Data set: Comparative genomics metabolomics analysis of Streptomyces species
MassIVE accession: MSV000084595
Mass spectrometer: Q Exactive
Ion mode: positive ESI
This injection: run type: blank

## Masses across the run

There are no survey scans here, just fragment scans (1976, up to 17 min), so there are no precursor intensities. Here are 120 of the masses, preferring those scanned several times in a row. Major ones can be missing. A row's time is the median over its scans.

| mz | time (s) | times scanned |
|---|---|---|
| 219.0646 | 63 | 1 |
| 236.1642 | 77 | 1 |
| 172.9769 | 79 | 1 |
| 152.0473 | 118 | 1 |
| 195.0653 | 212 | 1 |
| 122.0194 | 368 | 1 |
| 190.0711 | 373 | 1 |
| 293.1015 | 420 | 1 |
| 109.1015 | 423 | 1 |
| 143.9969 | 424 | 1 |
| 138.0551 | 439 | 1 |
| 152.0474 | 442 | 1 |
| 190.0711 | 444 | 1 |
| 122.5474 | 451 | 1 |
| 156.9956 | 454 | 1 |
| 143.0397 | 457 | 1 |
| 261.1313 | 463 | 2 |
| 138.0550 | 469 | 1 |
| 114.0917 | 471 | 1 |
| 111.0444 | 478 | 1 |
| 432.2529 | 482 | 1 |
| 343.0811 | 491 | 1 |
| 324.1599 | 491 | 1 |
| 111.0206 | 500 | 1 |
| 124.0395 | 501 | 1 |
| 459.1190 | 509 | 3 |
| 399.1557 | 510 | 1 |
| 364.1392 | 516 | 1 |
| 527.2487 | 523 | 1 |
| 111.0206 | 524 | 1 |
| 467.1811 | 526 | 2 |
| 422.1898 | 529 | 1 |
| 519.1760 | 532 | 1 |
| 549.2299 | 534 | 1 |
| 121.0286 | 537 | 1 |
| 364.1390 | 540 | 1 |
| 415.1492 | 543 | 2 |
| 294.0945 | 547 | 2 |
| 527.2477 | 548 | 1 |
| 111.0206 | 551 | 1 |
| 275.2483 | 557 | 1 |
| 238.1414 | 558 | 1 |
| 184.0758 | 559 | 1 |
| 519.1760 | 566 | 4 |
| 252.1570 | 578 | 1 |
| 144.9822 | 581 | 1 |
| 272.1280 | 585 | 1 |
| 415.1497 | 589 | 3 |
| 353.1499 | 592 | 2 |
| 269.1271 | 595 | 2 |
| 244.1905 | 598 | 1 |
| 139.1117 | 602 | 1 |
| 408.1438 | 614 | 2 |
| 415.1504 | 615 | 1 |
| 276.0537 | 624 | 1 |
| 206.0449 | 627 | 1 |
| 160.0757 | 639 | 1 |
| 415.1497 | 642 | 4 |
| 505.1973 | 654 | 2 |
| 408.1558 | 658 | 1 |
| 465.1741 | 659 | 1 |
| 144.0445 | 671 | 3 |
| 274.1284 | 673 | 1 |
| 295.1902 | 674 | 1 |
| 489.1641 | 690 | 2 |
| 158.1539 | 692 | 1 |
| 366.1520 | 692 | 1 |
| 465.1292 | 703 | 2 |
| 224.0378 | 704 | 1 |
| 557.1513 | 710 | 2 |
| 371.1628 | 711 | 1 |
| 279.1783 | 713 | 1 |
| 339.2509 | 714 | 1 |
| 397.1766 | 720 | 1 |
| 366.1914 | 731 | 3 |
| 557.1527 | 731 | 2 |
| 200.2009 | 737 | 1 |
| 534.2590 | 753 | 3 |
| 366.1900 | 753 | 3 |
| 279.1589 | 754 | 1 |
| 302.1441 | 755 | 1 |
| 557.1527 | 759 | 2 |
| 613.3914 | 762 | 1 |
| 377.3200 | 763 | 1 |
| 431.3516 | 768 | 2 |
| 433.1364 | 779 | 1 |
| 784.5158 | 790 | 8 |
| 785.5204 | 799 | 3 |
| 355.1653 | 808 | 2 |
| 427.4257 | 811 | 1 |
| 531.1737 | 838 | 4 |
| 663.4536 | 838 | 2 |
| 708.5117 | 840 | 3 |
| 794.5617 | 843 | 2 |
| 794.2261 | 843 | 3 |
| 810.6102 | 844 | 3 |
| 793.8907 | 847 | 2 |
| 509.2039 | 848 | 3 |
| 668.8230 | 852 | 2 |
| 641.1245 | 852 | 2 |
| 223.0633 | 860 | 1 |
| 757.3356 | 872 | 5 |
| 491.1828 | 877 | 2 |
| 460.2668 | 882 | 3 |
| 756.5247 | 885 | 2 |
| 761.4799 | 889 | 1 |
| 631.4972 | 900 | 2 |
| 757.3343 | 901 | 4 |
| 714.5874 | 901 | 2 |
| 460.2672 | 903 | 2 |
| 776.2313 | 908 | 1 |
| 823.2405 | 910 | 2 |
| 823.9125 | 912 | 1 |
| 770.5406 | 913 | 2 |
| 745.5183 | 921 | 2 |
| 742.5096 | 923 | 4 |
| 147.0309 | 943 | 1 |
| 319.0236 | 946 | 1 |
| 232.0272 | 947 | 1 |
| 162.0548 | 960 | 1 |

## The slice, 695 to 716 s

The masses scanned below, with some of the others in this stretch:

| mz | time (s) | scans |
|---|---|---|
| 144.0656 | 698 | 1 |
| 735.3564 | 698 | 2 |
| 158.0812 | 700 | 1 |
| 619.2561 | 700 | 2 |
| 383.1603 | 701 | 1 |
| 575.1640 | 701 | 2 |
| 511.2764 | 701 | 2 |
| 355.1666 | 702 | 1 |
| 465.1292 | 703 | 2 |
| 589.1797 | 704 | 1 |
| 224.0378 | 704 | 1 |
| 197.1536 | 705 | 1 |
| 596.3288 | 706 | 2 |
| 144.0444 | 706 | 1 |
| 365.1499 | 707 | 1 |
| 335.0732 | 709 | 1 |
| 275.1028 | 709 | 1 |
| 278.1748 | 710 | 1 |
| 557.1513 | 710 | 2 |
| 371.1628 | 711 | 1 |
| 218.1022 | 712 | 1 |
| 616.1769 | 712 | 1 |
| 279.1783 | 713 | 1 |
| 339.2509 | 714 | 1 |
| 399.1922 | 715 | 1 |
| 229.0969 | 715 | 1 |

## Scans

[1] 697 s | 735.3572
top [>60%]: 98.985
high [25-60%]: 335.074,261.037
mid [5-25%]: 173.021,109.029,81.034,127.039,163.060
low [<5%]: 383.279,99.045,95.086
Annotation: Tentative composition C31H60O17P+. (p = 0.81). Class: Glycerophospholipids.
Annotated peaks:
- 81.034: C5H5O+
- 98.985: H4O4P+
- 109.029: C6H5O2+
- 127.039: C6H7O3+
- 163.060: C6H11O5+
- 173.021: C3H10O6P+
- 261.037: C6H14O9P+
- 335.074: C9H20O11P+

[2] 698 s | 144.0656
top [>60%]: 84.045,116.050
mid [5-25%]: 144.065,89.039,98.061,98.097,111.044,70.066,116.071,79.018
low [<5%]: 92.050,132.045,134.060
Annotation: Ion formula C6H10NO3+; adduct and structure open. (p = 0.99).
Chance of each structure:
- Methyl L-pyroglutamate, COC(=O)C1CCC(O)=N1 as [M+H]+, p=0.10
- Glutamic acid gamma methyl ester, COC(=O)CCC(N)C(=O)O as [M+H-H2O]+, p=0.06
- none of these, p=0.84
Annotated peaks:
- 70.066: C4H8N+ loss of C2H2O3
- 79.018: C5H3O+
- 84.045: C4H6NO+ loss of C2H4O2
- 98.061: C5H8NO+ loss of CH2O2
- 116.071: C5H10NO2+ loss of CO
- 144.065: C6H10NO3+ precursor

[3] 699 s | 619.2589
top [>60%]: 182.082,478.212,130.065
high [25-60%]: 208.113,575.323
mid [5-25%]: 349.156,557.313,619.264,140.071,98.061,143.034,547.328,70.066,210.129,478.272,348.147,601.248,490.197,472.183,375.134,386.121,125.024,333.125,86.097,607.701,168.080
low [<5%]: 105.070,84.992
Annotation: Small ions: 143.034 C6H7O4+, 140.071 C7H10NO2+, 130.065 C9H8N+, 125.024 C6H5O3+, 98.061 C5H8NO+, 86.097 C5H12N+. Commonly read as 130.065 (indole methylene), though other structures fit. Candidate ion formulas, none certain: C33H39N4O6S+ 0.13. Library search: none.

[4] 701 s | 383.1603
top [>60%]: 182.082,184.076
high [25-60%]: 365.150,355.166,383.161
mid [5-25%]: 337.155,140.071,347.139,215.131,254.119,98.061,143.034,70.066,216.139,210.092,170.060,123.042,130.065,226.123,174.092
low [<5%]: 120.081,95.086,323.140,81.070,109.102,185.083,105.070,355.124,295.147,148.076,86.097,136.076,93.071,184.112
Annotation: C21H23N2O5+ fits the precursor's mass; [M+H]+ of C21H22N2O5. Structure not assigned.
Annotated peaks:
- 70.066: C4H8N+
- 81.070: C6H9+
- 95.086: C7H11+
- 98.061: C5H8NO+
- 109.102: C8H13+
- 120.081: C8H10N+
- 130.065: C9H8N+
- 140.071: C7H10NO2+
- 143.034: C6H7O4+
- 170.060: C11H8NO+
- 174.092: C11H12NO+
- 182.082: C9H12NO3+
- 184.076: C12H10NO+
- 210.092: C14H12NO+
- 215.131: C14H17NO+•
- 216.139: C14H18NO+
- 226.123: C15H16NO+
- 254.119: C16H16NO2+
- 323.140: C19H19N2O3+ loss of C2H4O2
- 337.155: C20H21N2O3+ loss of CH2O2
- 347.139: C21H19N2O3+ loss of 2 H2O
- 355.166: C20H23N2O4+ loss of CO
- 365.150: C21H21N2O4+ loss of H2O
- 383.161: C21H23N2O5+ precursor

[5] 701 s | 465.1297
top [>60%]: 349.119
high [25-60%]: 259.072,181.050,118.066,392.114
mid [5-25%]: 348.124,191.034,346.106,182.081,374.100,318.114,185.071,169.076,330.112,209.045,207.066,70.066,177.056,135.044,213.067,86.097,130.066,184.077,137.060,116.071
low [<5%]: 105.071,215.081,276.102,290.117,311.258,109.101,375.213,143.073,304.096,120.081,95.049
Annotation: Small ions: 137.060 C8H9O2+, 130.066 C9H8N+, 118.066 C8H8N+, 116.071 C5H10NO2+, 86.097 C5H12N+, 70.066 C4H8N+. No formula scored well. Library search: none.

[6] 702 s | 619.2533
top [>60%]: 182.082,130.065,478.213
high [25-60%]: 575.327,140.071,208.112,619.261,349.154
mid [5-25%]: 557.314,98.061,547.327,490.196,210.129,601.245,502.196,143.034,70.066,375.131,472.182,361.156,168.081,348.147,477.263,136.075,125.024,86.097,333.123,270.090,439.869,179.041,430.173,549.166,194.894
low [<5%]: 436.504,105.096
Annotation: C29H32FN10O5+ fits the precursor's mass; [M+H]+ of C29H31FN10O5. Structure not assigned.
Annotated peaks:
- 70.066: C4H8N+
- 86.097: C5H12N+
- 98.061: C5H8NO+
- 130.065: C9H8N+
- 140.071: C7H10NO2+
- 143.034: C6H7O4+
- 168.081: C12H10N+
- 182.082: C9H12NO3+
- 208.112: C15H14N+
- 430.173: C21H20N9O2+
- 601.245: C29H30FN10O4+ loss of H2O
- 619.261: C29H32FN10O5+ precursor

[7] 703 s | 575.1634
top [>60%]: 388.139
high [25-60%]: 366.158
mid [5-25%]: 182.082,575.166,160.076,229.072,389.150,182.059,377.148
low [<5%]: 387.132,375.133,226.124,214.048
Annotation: Candidate ion formulas, none certain: C28H28N2NaO10+ 0.12. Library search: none.

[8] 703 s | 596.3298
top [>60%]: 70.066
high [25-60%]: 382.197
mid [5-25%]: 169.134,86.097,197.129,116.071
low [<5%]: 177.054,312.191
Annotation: Ion C28H46N5O9+, likely [M+H]+ of C28H45N5O9; structure open. (p = 0.99). Class: Polypeptides.
Annotated peaks:
- 70.066: C4H8N+
- 86.097: C5H12N+
- 116.071: C5H10NO2+
- 169.134: C9H17N2O+
- 197.129: C10H17N2O2+
- 382.197: C18H28N3O6+

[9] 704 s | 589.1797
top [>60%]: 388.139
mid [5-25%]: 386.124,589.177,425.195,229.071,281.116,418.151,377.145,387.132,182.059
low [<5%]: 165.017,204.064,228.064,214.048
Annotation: Candidate ion formulas, none certain: C29H30N2NaO10+ 0.35. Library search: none.

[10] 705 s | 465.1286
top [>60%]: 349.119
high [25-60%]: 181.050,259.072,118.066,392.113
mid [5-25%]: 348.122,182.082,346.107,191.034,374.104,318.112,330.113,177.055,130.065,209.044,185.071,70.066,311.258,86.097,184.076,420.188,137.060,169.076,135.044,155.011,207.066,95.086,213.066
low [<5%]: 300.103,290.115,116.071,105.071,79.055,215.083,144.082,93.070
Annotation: Small ions: 130.065 C9H8N+, 118.066 C8H8N+, 95.086 C7H11+, 86.097 C5H12N+, 70.066 C4H8N+. Candidate ion formulas, none certain: C16H25N4O10S+ 0.10. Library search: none.

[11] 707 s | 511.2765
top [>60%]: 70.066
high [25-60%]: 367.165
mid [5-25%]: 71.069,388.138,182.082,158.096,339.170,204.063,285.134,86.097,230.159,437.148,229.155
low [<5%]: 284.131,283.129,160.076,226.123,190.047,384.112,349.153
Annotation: Ion C24H39N4O8+, likely [M+H]+ of C24H38N4O8; structure open. This scan alone may not settle the call. (p = 0.78).
Annotated peaks:
- 70.066: C4H8N+
- 86.097: C5H12N+
- 158.096: C11H12N+
- 182.082: C9H12NO3+
- 229.155: C11H21N2O3+
- 283.129: C13H19N2O5+
- 285.134: C14H21O6+

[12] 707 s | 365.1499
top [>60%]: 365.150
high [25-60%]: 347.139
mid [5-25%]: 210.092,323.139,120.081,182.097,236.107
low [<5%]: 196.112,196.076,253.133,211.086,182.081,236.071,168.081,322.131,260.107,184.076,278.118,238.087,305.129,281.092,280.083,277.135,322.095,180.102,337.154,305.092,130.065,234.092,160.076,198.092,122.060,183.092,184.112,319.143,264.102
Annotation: Ion C21H21N2O4+, likely [M+H]+ of C21H20N2O4; structure open. (p = 0.89).
Annotated peaks:
- 120.081: C8H10N+
- 122.060: C7H8NO+
- 130.065: C9H8N+
- 160.076: C10H10NO+
- 168.081: C12H10N+
- 180.102: C10H14NO2+
- 182.081: C9H12NO3+
- 182.097: C13H12N+
- 183.092: C12H11N2+
- 184.076: C12H10NO+
- 184.112: C13H14N+
- 196.076: C13H10NO+
- 196.112: C14H14N+
- 198.092: C13H12NO+
- 210.092: C14H12NO+
- 234.092: C16H12NO+
- 236.071: C15H10NO2+
- 238.087: C15H12NO2+
- 260.107: C18H14NO+
- 264.102: C17H14NO2+
- 277.135: C18H17N2O+ loss of C3H4O3
- 278.118: C18H16NO2+ loss of C3H5NO2
- 281.092: C16H13N2O3+ loss of C5H8O
- 305.092: C18H13N2O3+ loss of C3H8O
- 305.129: C19H17N2O2+ loss of C2H4O2
- 323.139: C19H19N2O3+ loss of C2H2O
- 347.139: C21H19N2O3+ loss of H2O
- 365.150: C21H21N2O4+ precursor

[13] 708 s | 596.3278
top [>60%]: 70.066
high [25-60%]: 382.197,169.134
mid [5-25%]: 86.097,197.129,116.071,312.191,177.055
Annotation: Ion C28H46N5O9+, likely [M+H]+ of C28H45N5O9; structure open. (p = 0.99). Class: Polypeptides.
Annotated peaks:
- 70.066: C4H8N+
- 86.097: C5H12N+
- 116.071: C5H10NO2+
- 169.134: C9H17N2O+
- 177.055: C10H9O3+
- 197.129: C10H17N2O2+
- 382.197: C18H28N3O6+

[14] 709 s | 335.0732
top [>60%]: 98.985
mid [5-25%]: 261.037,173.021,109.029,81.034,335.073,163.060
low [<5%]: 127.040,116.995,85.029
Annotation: Ion C9H20O11P+, likely [M+H]+ of C9H19O11P; structure open. (p = 1.00). Class: Glycerophospholipids.
Chance of each structure for C9H19O11P [M+H]+:
- Glycerylphosphoinositol, O=P(O)(OCC(O)CO)OC1C(O)C(O)C(O)C(O)C1O, p=0.38
- O=P(O)(OCC(O)CO)OC1OC(CO)C(O)C(O)C1O, p=0.04
- O=P(O)(OC(CO)CO)OC1C(O)C(O)C(O)C(O)C1O (in silico), p=0.03
- none of these, p=0.55
Annotated peaks:
- 81.034: C5H5O+
- 98.985: H4O4P+
- 109.029: C6H5O2+
- 163.060: C6H11O5+
- 173.021: C3H10O6P+
- 261.037: C6H14O9P+ loss of C3H6O2
- 335.073: C9H20O11P+ precursor

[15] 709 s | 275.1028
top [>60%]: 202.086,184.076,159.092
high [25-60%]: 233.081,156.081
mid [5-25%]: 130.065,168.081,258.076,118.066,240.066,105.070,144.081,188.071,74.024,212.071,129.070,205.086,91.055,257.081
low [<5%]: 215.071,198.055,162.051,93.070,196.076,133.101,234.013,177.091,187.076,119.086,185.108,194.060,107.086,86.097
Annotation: Formula C14H14N2O4 ([M+H]+), rings plus double bonds: 9. No structure assigned.
Annotated peaks:
- 74.024: C2H4NO2+
- 91.055: C7H7+
- 93.070: C7H9+
- 105.070: C8H9+
- 118.066: C8H8N+
- 129.070: C10H9+
- 130.065: C9H8N+
- 133.101: C10H13+
- 144.081: C10H10N+
- 156.081: C11H10N+
- 159.092: C10H11N2+
- 168.081: C12H10N+
- 184.076: C12H10NO+ loss of C2H5NO3
- 188.071: C11H10NO2+ loss of C3H5NO2
- 196.076: C13H10NO+ loss of CH5NO3
- 198.055: C12H8NO2+ loss of C2H7NO2
- 202.086: C12H12NO2+ loss of C2H3NO2
- 205.086: C12H13O3+ loss of C2H2N2O
- 212.071: C13H10NO2+ loss of CH5NO2
- 215.071: C13H11O3+ loss of CH4N2O
- 233.081: C13H13O4+ loss of CH2N2
- 240.066: C14H10NO3+ loss of H2O + NH3
- 258.076: C14H12NO4+ loss of NH3

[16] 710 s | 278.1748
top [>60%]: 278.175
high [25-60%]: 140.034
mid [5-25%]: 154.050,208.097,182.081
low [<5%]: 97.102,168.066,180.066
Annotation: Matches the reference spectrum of 2-hydroxy-6,6a,8,10-tetramethyl-6,7,8,9,10,10a-hexahydroisochromeno[4,3-c]pyridin-1-one. Formula C16H23NO3, ion [M+H]+, structure CC1CC(C)C2c3c(ccn(O)c3=O)OC(C)C2(C)C1. Compound class: Organoheterocyclic compounds / Benzopyrans.
Annotated peaks:
- 140.034: C6H6NO3+
- 154.050: C7H8NO3+
- 168.066: C8H10NO3+
- 180.066: C9H10NO3+ loss of C7H14
- 182.081: C9H12NO3+ loss of C7H12
- 208.097: C11H14NO3+ loss of C5H10
- 278.175: C16H24NO3+ precursor

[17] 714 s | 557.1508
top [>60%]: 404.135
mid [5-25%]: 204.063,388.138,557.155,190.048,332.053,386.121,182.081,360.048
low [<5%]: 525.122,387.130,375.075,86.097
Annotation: No formula scored well. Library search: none.

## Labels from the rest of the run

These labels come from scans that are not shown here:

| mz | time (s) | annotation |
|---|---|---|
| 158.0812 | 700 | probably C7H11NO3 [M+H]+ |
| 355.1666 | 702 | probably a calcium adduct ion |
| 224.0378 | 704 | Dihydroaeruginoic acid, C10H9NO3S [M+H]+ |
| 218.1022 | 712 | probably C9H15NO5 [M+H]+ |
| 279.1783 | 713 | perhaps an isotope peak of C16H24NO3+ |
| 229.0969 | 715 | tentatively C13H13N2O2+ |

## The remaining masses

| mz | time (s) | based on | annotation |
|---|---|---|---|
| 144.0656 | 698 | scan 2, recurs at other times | C6H10NO3+ (perhaps background, or a peak's tail) |
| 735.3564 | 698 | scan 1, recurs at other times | tentatively C31H60O17P+ (perhaps background, or a peak's tail) |
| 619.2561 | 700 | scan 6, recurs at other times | probably C29H31FN10O5 [M+H]+ (perhaps background, or a peak's tail) |
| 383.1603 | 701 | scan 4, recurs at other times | probably C21H22N2O5 [M+H]+ (perhaps background, or a peak's tail) |
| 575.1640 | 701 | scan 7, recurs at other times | unknown (perhaps background, or a peak's tail) |
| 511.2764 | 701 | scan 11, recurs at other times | probably C24H38N4O8 [M+H]+ (perhaps background, or a peak's tail) |
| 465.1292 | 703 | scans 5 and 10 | unknown |
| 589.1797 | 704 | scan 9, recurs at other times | unknown (perhaps background, or a peak's tail) |
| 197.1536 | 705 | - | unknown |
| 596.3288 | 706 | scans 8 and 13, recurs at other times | probably C28H45N5O9 [M+H]+ (perhaps background, or a peak's tail) |
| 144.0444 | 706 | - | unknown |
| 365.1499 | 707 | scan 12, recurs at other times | probably C21H20N2O4 [M+H]+ (perhaps background, or a peak's tail) |
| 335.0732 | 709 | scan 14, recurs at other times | probably C9H19O11P [M+H]+ (perhaps background, or a peak's tail) |
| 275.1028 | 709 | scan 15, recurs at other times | probably C14H14N2O4 [M+H]+ (perhaps background, or a peak's tail) |
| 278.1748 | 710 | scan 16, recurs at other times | putatively 2-hydroxy-6,6a,8,10-tetramethyl-6,7,8,9,10,10a-hexahydroisochromeno[4,3-c]pyridin-1-one, C16H23NO3 [M+H]+ (perhaps background, or a peak's tail) |
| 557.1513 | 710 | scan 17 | unknown |
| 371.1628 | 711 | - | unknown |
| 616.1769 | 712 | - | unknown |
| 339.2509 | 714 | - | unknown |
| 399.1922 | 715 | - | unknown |